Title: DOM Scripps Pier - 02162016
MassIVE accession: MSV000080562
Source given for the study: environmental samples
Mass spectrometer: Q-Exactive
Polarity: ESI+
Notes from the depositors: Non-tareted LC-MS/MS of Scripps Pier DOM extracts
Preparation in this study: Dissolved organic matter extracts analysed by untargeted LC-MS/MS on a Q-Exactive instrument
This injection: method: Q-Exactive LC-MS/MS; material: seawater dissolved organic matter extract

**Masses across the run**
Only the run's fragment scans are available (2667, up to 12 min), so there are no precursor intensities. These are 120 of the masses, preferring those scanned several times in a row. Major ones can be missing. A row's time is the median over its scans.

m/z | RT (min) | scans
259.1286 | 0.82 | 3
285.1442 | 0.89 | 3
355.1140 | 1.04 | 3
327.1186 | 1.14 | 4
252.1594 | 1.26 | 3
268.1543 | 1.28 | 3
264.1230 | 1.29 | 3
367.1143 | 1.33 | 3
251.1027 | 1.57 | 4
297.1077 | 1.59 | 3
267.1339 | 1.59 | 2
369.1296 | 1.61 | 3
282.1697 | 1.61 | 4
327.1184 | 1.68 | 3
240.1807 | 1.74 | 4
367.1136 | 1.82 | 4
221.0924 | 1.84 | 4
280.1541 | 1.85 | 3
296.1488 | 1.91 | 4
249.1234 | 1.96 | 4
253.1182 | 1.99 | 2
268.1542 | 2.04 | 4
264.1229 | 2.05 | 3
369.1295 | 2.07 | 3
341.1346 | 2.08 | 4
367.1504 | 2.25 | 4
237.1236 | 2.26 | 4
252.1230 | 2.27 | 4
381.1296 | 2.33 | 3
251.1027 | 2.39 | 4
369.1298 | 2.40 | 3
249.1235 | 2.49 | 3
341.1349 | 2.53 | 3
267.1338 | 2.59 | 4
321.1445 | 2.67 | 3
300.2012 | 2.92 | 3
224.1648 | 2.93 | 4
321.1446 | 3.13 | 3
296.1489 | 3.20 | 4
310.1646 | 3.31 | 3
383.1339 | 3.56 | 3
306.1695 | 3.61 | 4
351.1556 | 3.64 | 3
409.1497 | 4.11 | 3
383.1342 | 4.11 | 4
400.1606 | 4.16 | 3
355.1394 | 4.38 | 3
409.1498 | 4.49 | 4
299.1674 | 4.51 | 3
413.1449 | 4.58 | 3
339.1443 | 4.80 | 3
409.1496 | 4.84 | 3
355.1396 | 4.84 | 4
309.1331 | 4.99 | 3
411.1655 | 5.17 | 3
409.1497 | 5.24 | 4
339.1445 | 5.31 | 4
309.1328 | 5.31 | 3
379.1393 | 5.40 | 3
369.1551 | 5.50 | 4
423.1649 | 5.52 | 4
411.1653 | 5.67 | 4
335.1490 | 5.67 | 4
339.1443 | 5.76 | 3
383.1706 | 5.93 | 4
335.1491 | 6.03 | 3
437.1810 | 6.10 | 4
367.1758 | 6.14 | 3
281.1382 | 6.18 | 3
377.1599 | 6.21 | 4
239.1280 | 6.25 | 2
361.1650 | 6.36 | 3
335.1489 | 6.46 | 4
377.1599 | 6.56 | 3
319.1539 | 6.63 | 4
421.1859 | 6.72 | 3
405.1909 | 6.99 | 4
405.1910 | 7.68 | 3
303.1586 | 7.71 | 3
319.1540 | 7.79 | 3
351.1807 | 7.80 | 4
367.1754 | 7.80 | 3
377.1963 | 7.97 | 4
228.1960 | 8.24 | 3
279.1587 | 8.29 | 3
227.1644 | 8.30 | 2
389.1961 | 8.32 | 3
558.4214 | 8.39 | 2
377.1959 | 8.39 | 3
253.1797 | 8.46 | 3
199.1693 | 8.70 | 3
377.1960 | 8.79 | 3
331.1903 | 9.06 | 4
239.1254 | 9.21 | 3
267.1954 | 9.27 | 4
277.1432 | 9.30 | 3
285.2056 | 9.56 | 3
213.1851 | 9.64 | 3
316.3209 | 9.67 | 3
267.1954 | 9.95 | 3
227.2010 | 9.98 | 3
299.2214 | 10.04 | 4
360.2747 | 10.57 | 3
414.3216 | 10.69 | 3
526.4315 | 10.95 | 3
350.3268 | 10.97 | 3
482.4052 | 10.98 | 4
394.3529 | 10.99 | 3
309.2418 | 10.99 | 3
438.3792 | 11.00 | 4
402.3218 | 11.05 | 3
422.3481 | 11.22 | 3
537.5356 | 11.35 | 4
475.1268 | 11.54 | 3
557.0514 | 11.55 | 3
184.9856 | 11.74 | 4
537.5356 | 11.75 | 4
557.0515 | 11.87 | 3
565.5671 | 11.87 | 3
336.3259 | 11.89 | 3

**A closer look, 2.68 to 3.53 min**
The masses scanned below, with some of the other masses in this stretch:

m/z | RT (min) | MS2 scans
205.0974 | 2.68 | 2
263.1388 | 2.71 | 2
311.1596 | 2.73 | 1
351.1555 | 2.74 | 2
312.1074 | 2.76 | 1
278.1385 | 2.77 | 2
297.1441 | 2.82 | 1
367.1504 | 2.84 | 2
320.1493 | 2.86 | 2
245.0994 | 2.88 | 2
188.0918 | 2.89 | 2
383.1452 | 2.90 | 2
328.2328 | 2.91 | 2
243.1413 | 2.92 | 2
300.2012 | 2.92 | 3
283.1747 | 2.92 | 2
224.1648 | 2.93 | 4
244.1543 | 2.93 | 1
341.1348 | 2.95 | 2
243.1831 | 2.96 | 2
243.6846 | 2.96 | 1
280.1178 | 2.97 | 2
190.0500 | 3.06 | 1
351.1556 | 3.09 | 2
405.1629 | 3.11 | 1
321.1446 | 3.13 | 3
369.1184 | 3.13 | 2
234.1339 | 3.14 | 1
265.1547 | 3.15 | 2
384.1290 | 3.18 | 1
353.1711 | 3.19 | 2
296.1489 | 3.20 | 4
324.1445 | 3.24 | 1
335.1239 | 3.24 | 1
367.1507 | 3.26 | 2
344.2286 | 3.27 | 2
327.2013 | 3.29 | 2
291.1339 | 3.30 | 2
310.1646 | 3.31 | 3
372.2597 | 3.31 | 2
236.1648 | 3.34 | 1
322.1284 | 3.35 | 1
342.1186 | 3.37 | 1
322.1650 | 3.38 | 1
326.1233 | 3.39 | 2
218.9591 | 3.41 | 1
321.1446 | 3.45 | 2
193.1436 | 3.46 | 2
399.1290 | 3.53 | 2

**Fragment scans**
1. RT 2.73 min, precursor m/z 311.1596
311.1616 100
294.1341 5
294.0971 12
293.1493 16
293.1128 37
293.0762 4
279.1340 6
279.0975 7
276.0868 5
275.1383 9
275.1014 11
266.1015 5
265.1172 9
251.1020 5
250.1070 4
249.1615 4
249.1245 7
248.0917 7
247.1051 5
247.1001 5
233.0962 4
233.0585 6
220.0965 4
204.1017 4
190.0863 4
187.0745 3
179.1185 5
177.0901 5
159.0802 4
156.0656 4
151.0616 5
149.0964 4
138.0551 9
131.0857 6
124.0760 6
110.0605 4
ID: Tentative composition C15H23N2O5+. Another ion of the same compound would help confirm this.

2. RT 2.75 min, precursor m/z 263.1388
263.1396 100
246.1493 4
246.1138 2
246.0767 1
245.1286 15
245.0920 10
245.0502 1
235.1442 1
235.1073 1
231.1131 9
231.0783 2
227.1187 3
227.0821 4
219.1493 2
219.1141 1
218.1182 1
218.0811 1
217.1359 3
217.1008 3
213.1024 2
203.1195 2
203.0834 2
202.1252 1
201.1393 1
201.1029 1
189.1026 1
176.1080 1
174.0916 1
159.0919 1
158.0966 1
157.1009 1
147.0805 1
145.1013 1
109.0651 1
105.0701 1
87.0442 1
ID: Composition C14H19N2O3+; not identified further.

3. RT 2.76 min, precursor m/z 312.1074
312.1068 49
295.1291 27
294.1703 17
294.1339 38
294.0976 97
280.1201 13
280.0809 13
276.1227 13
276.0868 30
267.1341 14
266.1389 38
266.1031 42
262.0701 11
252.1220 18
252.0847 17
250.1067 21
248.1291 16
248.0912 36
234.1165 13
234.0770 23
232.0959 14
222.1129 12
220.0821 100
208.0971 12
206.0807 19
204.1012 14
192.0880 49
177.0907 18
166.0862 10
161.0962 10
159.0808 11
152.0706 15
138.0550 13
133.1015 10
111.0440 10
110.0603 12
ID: Ion C14H18NO7+, likely [M+H]+ of C14H17NO7; structure open. (p = 0.80).
Peaks:
  m/z 110.0603 C6H8NO+
  m/z 111.0440 C6H7O2+
  m/z 133.1015 C10H13+
  m/z 138.0550 C7H8NO2+
  m/z 152.0706 C8H10NO2+
  m/z 159.0808 C11H11O+
  m/z 161.0962 C11H13O+
  m/z 166.0862 C9H12NO2+
  m/z 177.0907 C11H13O2+
  m/z 206.0807 C11H12NO3+
  m/z 208.0971 C11H14NO3+
  m/z 220.0821 C8H14NO6+ (loss of C6H4O)
  m/z 222.1129 C12H16NO3+ (loss of C2H2O4)
  m/z 234.0770 C12H12NO4+ (loss of C2H6O3)
  m/z 248.0912 C13H14NO4+ (loss of CH2O2 + H2O)
  m/z 266.1031 C13H16NO5+ (loss of CH2O2)
  m/z 276.0868 C14H14NO5+ (loss of 2 H2O)
  m/z 280.0809 C13H14NO6+ (loss of CH4O)
  m/z 294.0976 C14H16NO6+ (loss of H2O)
  m/z 312.1068 C14H18NO7+ (precursor)

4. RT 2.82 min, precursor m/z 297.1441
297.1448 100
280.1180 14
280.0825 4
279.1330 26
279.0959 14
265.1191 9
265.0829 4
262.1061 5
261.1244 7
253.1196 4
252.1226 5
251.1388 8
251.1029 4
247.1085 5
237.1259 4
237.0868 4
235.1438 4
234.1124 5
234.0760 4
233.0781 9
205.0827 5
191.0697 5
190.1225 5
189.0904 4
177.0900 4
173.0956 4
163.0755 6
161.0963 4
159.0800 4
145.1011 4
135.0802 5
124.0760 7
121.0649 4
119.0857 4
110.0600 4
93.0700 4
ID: Composition C14H21N2O5+; not identified further. (p = 0.99).
Peaks:
  m/z 93.0700 C7H9+
  m/z 110.0600 C6H8NO+
  m/z 119.0857 C9H11+
  m/z 121.0649 C8H9O+
  m/z 124.0760 C7H10NO+
  m/z 135.0802 C9H11O+
  m/z 145.1011 C11H13+
  m/z 159.0800 C11H11O+
  m/z 161.0963 C11H13O+
  m/z 163.0755 C10H11O2+
  m/z 173.0956 C12H13O+
  m/z 189.0904 C12H13O2+
  m/z 190.1225 C12H16NO+
  m/z 191.0697 C11H11O3+
  m/z 205.0827 C7H13N2O5+ (loss of C7H8)
  m/z 234.0760 C12H12NO4+
  m/z 234.1124 C13H16NO3+ (loss of CH5NO2)
  m/z 235.1438 C13H19N2O2+ (loss of CH2O3)
  m/z 237.0868 C11H13N2O4+ (loss of C3H8O)
  m/z 247.1085 C13H15N2O3+
  m/z 251.1029 C12H15N2O4+ (loss of C2H6O)
  m/z 251.1388 C13H19N2O3+ (loss of CH2O2)
  m/z 252.1226 C13H18NO4+ (loss of CH3NO)
  m/z 253.1196 C12H17N2O4+ (loss of C2H4O)
  m/z 261.1244 C14H17N2O3+ (loss of 2 H2O)
  m/z 265.1191 C13H17N2O4+ (loss of CH4O)
  m/z 280.1180 C14H18NO5+ (loss of NH3)
  m/z 297.1448 C14H21N2O5+ (precursor)

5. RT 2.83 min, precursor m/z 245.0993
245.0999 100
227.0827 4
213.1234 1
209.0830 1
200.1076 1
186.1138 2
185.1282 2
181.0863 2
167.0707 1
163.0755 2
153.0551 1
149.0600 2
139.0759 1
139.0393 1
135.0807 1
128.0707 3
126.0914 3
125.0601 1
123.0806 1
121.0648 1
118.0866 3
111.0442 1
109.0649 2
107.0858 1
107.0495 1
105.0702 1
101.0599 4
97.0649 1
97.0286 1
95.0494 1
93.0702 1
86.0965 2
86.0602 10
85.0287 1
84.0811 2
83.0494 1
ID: Small ions: 135.0807 C9H11O+, 128.0707 C6H10NO2+, 126.0914 C7H12NO+, 121.0648 C8H9O+, 109.0649 C7H9O+, 107.0858 C8H11+, 107.0495 C7H7O+, 105.0702 C8H9+, 101.0599 C5H9O2+, 95.0494 C6H7O+, 93.0702 C7H9+, 86.0965 C5H12N+, 86.0602 C4H8NO+, 84.0811 C5H10N+, 83.0494 C5H7O+. Possible markers: 84.0811 (lysine or pipecolate immonium). No formula scored well. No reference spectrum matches.

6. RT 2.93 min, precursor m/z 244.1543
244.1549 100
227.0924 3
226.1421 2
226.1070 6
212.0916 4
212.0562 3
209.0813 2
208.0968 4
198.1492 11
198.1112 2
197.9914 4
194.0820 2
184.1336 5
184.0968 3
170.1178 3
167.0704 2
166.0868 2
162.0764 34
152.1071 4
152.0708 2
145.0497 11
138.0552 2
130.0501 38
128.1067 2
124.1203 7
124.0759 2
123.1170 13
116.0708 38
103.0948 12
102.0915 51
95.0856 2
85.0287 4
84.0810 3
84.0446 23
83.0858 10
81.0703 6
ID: Mass differences fit CH2O2 to 198.1492, C2H4O2 to 184.1336. Small ions: 170.1178 C9H16NO2+, 162.0764 C6H12NO4+, 152.1071 C9H14NO+, 145.0497 C6H9O4+, 130.0501 C5H8NO3+, 123.1170 C9H15+, 116.0708 C5H10NO2+, 102.0915 C5H12NO+, 85.0287 C4H5O2+, 84.0810 C5H10N+, 84.0446 C4H6NO+, 83.0858 C6H11+, 81.0703 C6H9+. Possible markers: 84.0446 (glutamate or glutamine fragment). No formula scored well. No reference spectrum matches.

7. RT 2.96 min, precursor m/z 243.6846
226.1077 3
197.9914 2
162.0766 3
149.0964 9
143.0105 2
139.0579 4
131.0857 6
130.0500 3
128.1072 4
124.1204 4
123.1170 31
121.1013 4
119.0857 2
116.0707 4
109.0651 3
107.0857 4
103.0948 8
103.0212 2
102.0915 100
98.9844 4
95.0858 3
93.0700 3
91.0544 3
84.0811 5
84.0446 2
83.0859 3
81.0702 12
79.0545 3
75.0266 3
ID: No formula scored well. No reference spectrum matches.

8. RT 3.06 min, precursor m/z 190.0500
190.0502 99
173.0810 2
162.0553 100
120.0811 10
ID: Tentatively Kynurenic acid, O=C(O)c1cc(=O)c2ccccc2[nH]1 (C10H7NO3, [M+H]+). (p = 0.61).
Candidates for C10H7NO3 [M+H]+, with the chance of each:
  0.61 Kynurenic acid, O=C(O)c1cc(=O)c2ccccc2[nH]1
  0.05 8-hydroxy-2-quinolinecarboxylic acid, O=C(O)c1ccc2cccc(O)c2n1
  0.34 none of these
Peaks:
  m/z 162.0553 C9H8NO2+ (loss of CO)
  m/z 190.0502 C10H8NO3+ (precursor)

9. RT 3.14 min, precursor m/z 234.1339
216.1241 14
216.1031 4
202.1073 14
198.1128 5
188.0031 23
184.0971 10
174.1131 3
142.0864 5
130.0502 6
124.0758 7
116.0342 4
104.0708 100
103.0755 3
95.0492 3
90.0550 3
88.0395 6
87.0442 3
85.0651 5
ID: Tentatively Methyl pantothenate, COC(=O)CCNC(=O)C(O)C(C)(C)CO (C10H19NO5, [M+H]+). (p = 0.62). Likely class: Carboxylic acids and derivatives.
Candidates for C10H19NO5 [M+H]+, with the chance of each:
  0.62 Methyl pantothenate, COC(=O)CCNC(=O)C(O)C(C)(C)CO
  0.38 none of these
Peaks:
  m/z 85.0651 C5H9O+
  m/z 88.0395 C3H6NO2+
  m/z 104.0708 C4H10NO2+
  m/z 124.0758 C7H10NO+
  m/z 130.0502 C5H8NO3+
  m/z 142.0864 C7H12NO2+ (loss of C3H8O3)
  m/z 184.0971 C9H14NO3+
  m/z 198.1128 C10H16NO3+ (loss of 2 H2O)
  m/z 202.1073 C9H16NO4+ (loss of CH4O)
  m/z 216.1241 C10H18NO4+ (loss of H2O)

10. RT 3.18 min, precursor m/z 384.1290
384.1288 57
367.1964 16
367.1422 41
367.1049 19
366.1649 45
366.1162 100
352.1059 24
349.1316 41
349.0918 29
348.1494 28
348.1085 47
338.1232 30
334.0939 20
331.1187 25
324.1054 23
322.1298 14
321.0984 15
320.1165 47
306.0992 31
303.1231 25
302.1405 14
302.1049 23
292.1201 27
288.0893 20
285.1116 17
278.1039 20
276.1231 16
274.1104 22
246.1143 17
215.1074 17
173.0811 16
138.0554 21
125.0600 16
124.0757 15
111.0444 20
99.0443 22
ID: Tentative composition C17H22NO9+. A better scan would help confirm this.

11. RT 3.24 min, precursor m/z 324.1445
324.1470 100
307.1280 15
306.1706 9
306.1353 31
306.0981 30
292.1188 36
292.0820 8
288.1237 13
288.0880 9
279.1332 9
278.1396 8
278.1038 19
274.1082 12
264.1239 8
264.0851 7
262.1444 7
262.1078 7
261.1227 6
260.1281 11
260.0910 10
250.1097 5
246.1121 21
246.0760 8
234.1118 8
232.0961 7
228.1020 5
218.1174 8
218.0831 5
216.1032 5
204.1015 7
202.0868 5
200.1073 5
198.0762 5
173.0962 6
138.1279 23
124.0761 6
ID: Mass differences fit H2O to 306.1353, CH4O to 292.1188, 2 H2O to 288.1237, C2H6O to 278.1038. Small ions: 138.1279 C9H16N+, 124.0761 C7H10NO+. No formula scored well. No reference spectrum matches.

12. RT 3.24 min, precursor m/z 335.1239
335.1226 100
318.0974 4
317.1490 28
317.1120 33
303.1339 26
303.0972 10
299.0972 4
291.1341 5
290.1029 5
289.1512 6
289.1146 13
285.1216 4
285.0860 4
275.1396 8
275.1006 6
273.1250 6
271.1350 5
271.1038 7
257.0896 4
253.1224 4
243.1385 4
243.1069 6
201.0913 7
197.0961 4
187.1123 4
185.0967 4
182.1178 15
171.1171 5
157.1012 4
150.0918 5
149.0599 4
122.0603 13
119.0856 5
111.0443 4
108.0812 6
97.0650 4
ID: Tentative composition C16H19N2O6+. Another ion of the same compound would help confirm this.

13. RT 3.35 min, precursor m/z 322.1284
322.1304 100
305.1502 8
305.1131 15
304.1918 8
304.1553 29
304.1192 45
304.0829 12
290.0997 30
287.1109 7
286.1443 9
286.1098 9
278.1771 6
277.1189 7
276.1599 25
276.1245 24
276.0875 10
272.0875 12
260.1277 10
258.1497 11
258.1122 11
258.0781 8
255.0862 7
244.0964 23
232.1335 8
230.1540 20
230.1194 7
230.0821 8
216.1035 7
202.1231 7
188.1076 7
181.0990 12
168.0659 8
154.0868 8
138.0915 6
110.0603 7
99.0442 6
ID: Composition C16H20NO6+; not identified further.

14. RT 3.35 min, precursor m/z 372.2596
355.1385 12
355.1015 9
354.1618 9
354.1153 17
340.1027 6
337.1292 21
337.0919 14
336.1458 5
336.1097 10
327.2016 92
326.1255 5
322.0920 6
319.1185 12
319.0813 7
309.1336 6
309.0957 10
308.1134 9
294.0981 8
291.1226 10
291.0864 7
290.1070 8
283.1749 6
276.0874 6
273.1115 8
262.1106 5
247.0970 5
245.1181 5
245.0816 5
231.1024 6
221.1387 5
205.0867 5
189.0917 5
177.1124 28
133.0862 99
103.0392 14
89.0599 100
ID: Ion C16H38NO8+, likely [M+NH4]+ of C16H34O8; structure open. (p = 0.88). Likely class: Organooxygen compounds. A better scan would help confirm this.
Peaks:
  m/z 89.0599 C4H9O2+
  m/z 103.0392 C4H7O3+
  m/z 133.0862 C6H13O3+
  m/z 177.1124 C8H17O4+
  m/z 189.0917 C12H13O2+
  m/z 283.1749 C12H27O7+ (loss of C4H11NO)
  m/z 327.2016 C14H31O8+ (loss of C2H7N)

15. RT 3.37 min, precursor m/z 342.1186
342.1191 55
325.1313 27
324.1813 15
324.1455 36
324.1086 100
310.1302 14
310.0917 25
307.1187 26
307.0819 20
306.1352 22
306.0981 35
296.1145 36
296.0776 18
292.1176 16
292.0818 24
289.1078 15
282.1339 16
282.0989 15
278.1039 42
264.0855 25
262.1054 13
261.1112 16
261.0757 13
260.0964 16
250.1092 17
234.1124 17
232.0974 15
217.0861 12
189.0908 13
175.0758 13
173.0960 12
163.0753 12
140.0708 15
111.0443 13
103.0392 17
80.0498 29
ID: Ion C15H20NO8+, likely [M+H]+ of C15H19NO8; structure open. (p = 0.78).
Peaks:
  m/z 80.0498 C5H6N+
  m/z 103.0392 C4H7O3+
  m/z 111.0443 C6H7O2+
  m/z 140.0708 C7H10NO2+
  m/z 163.0753 C10H11O2+
  m/z 173.0960 C12H13O+
  m/z 175.0758 C11H11O2+
  m/z 189.0908 C12H13O2+
  m/z 217.0861 C13H13O3+
  m/z 232.0974 C13H14NO3+
  m/z 234.1124 C13H16NO3+
  m/z 261.0757 C14H13O5+
  m/z 292.0818 C14H14NO6+
  m/z 296.0776 C13H14NO7+ (loss of C2H6O)
  m/z 306.0981 C15H16NO6+ (loss of 2 H2O)
  m/z 307.0819 C15H15O7+ (loss of H2O + NH3)
  m/z 310.0917 C14H16NO7+ (loss of CH4O)
  m/z 324.1086 C15H18NO7+ (loss of H2O)
  m/z 342.1191 C15H20NO8+ (precursor)

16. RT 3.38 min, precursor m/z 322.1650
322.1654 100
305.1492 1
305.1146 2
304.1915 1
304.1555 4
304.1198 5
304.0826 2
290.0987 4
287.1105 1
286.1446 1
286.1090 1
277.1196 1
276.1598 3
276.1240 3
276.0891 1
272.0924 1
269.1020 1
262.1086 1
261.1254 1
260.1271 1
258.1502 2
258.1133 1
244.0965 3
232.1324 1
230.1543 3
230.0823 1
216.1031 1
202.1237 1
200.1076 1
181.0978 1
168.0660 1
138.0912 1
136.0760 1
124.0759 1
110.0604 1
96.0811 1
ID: Ion C17H24NO5+, likely [M+H]+ of C17H23NO5; structure open. (p = 0.87).
Peaks:
  m/z 96.0811 C6H10N+
  m/z 110.0604 C6H8NO+
  m/z 124.0759 C7H10NO+
  m/z 136.0760 C8H10NO+
  m/z 138.0912 C8H12NO+
  m/z 168.0660 C8H10NO3+
  m/z 200.1076 C13H14NO+
  m/z 202.1237 C13H16NO+
  m/z 216.1031 C13H14NO2+
  m/z 230.1543 C15H20NO+ (loss of C2H4O4)
  m/z 244.0965 C14H14NO3+
  m/z 258.1133 C15H16NO3+
  m/z 258.1502 C16H20NO2+ (loss of CH2O2 + H2O)
  m/z 262.1086 C14H16NO4+ (loss of C3H8O)
  m/z 276.1240 C15H18NO4+ (loss of C2H6O)
  m/z 276.1598 C16H22NO3+ (loss of CH2O2)
  m/z 286.1446 C17H20NO3+ (loss of 2 H2O)
  m/z 304.1555 C17H22NO4+ (loss of H2O)
  m/z 322.1654 C17H24NO5+ (precursor)

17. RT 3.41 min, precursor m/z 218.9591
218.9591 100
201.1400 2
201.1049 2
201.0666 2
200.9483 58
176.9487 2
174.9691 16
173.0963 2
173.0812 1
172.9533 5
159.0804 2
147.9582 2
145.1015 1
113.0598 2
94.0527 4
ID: Mass differences fit H2O to 200.9483, CO2 to 174.9691. No formula scored well. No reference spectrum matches.

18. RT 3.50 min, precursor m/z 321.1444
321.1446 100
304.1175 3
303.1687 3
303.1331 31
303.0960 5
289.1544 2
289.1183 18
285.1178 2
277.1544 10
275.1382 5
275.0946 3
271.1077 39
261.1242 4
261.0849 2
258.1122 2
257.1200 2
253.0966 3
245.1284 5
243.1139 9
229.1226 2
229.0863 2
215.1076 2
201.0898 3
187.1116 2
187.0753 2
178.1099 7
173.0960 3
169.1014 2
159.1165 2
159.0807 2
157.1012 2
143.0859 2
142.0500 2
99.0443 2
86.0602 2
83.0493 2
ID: Ion C16H21N2O5+, likely [M+H]+ of C16H20N2O5; structure open. (p = 0.78).
Peaks:
  m/z 83.0493 C5H7O+
  m/z 86.0602 C4H8NO+
  m/z 99.0443 C5H7O2+
  m/z 142.0500 C6H8NO3+
  m/z 143.0859 C11H11+
  m/z 157.1012 C12H13+
  m/z 159.0807 C11H11O+
  m/z 159.1165 C12H15+
  m/z 169.1014 C13H13+
  m/z 173.0960 C12H13O+
  m/z 178.1099 C10H14N2O+•
  m/z 187.0753 C12H11O2+
  m/z 187.1116 C13H15O+
  m/z 215.1076 C14H15O2+
  m/z 229.0863 C14H13O3+ (loss of C2H8N2O2)
  m/z 229.1226 C15H17O2+ (loss of CH4N2O3)
  m/z 243.1139 C14H15N2O2+ (loss of C2H6O3)
  m/z 245.1284 C14H17N2O2+ (loss of C2H4O3)
  m/z 253.0966 C15H13N2O2+
  m/z 258.1122 C15H16NO3+ (loss of CH5NO2)
  m/z 261.1242 C14H17N2O3+ (loss of C2H4O2)
  m/z 271.1077 C15H15N2O3+
  m/z 277.1544 C15H21N2O3+ (loss of CO2)
  m/z 289.1183 C15H17N2O4+ (loss of CH4O)
  m/z 303.1331 C16H19N2O4+ (loss of H2O)
  m/z 304.1175 C16H18NO5+ (loss of NH3)
  m/z 321.1446 C16H21N2O5+ (precursor)

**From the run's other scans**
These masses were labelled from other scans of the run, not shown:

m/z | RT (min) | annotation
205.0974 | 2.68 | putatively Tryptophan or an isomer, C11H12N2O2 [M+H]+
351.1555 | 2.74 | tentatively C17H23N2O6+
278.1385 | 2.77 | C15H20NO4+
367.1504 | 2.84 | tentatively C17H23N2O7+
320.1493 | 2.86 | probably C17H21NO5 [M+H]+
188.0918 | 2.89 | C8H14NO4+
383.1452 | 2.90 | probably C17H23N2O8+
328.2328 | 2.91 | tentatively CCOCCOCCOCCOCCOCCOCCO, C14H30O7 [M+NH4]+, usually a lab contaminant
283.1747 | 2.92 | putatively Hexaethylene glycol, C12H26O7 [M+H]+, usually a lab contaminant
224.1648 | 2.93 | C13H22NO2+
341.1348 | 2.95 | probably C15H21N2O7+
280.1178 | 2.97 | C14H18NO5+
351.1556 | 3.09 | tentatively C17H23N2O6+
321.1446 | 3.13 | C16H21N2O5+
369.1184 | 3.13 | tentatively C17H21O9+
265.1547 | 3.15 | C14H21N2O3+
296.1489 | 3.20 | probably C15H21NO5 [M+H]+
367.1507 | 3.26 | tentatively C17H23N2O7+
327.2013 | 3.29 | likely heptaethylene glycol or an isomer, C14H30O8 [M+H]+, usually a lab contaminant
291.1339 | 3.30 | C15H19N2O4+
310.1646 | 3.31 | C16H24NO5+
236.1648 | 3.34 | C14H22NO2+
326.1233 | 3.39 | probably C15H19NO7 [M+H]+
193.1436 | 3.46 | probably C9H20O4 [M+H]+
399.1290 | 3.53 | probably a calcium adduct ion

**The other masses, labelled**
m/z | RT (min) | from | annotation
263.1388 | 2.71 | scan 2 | probably C14H19N2O3+
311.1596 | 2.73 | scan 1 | tentatively C15H23N2O5+
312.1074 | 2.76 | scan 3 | probably C14H17NO7 [M+H]+
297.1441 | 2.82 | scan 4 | C14H21N2O5+
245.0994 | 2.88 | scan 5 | unknown
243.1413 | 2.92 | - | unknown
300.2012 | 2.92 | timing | probably [M+NH4]+ of the molecule that gives 283.1747 (putatively Hexaethylene glycol), usually a lab contaminant
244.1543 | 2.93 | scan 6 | unknown
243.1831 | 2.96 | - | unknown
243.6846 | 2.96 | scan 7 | unknown
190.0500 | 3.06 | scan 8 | tentatively Kynurenic acid, C10H7NO3 [M+H]+
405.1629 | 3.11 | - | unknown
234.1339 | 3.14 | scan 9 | tentatively Methyl pantothenate, C10H19NO5 [M+H]+
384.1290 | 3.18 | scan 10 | tentatively C17H22NO9+
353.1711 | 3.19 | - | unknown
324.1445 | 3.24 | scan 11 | unknown
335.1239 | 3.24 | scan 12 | tentatively C16H19N2O6+
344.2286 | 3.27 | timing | probably [M+NH4]+ of the molecule that gives 327.2013 (likely heptaethylene glycol or an isomer), usually a lab contaminant
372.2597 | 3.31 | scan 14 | probably C16H34O8 [M+NH4]+, in a PEG-type series, so probably a contaminant
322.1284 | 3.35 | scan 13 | probably C16H20NO6+
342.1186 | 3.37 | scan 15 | probably C15H19NO8 [M+H]+
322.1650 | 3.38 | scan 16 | probably C17H23NO5 [M+H]+
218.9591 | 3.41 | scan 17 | unknown
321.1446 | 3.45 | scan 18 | probably C16H20N2O5 [M+H]+

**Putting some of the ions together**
- At 2.92 min, 2 masses probably come from one molecule, putatively Hexaethylene glycol (C12H26O7), usually a lab contaminant: 283.1747 [M+H]+ and 300.2012 [M+NH4]+.
- At 3.29 min, 2 masses probably come from one molecule, likely heptaethylene glycol or an isomer (C14H30O8), usually a lab contaminant: 327.2013 [M+H]+ and 344.2286 [M+NH4]+.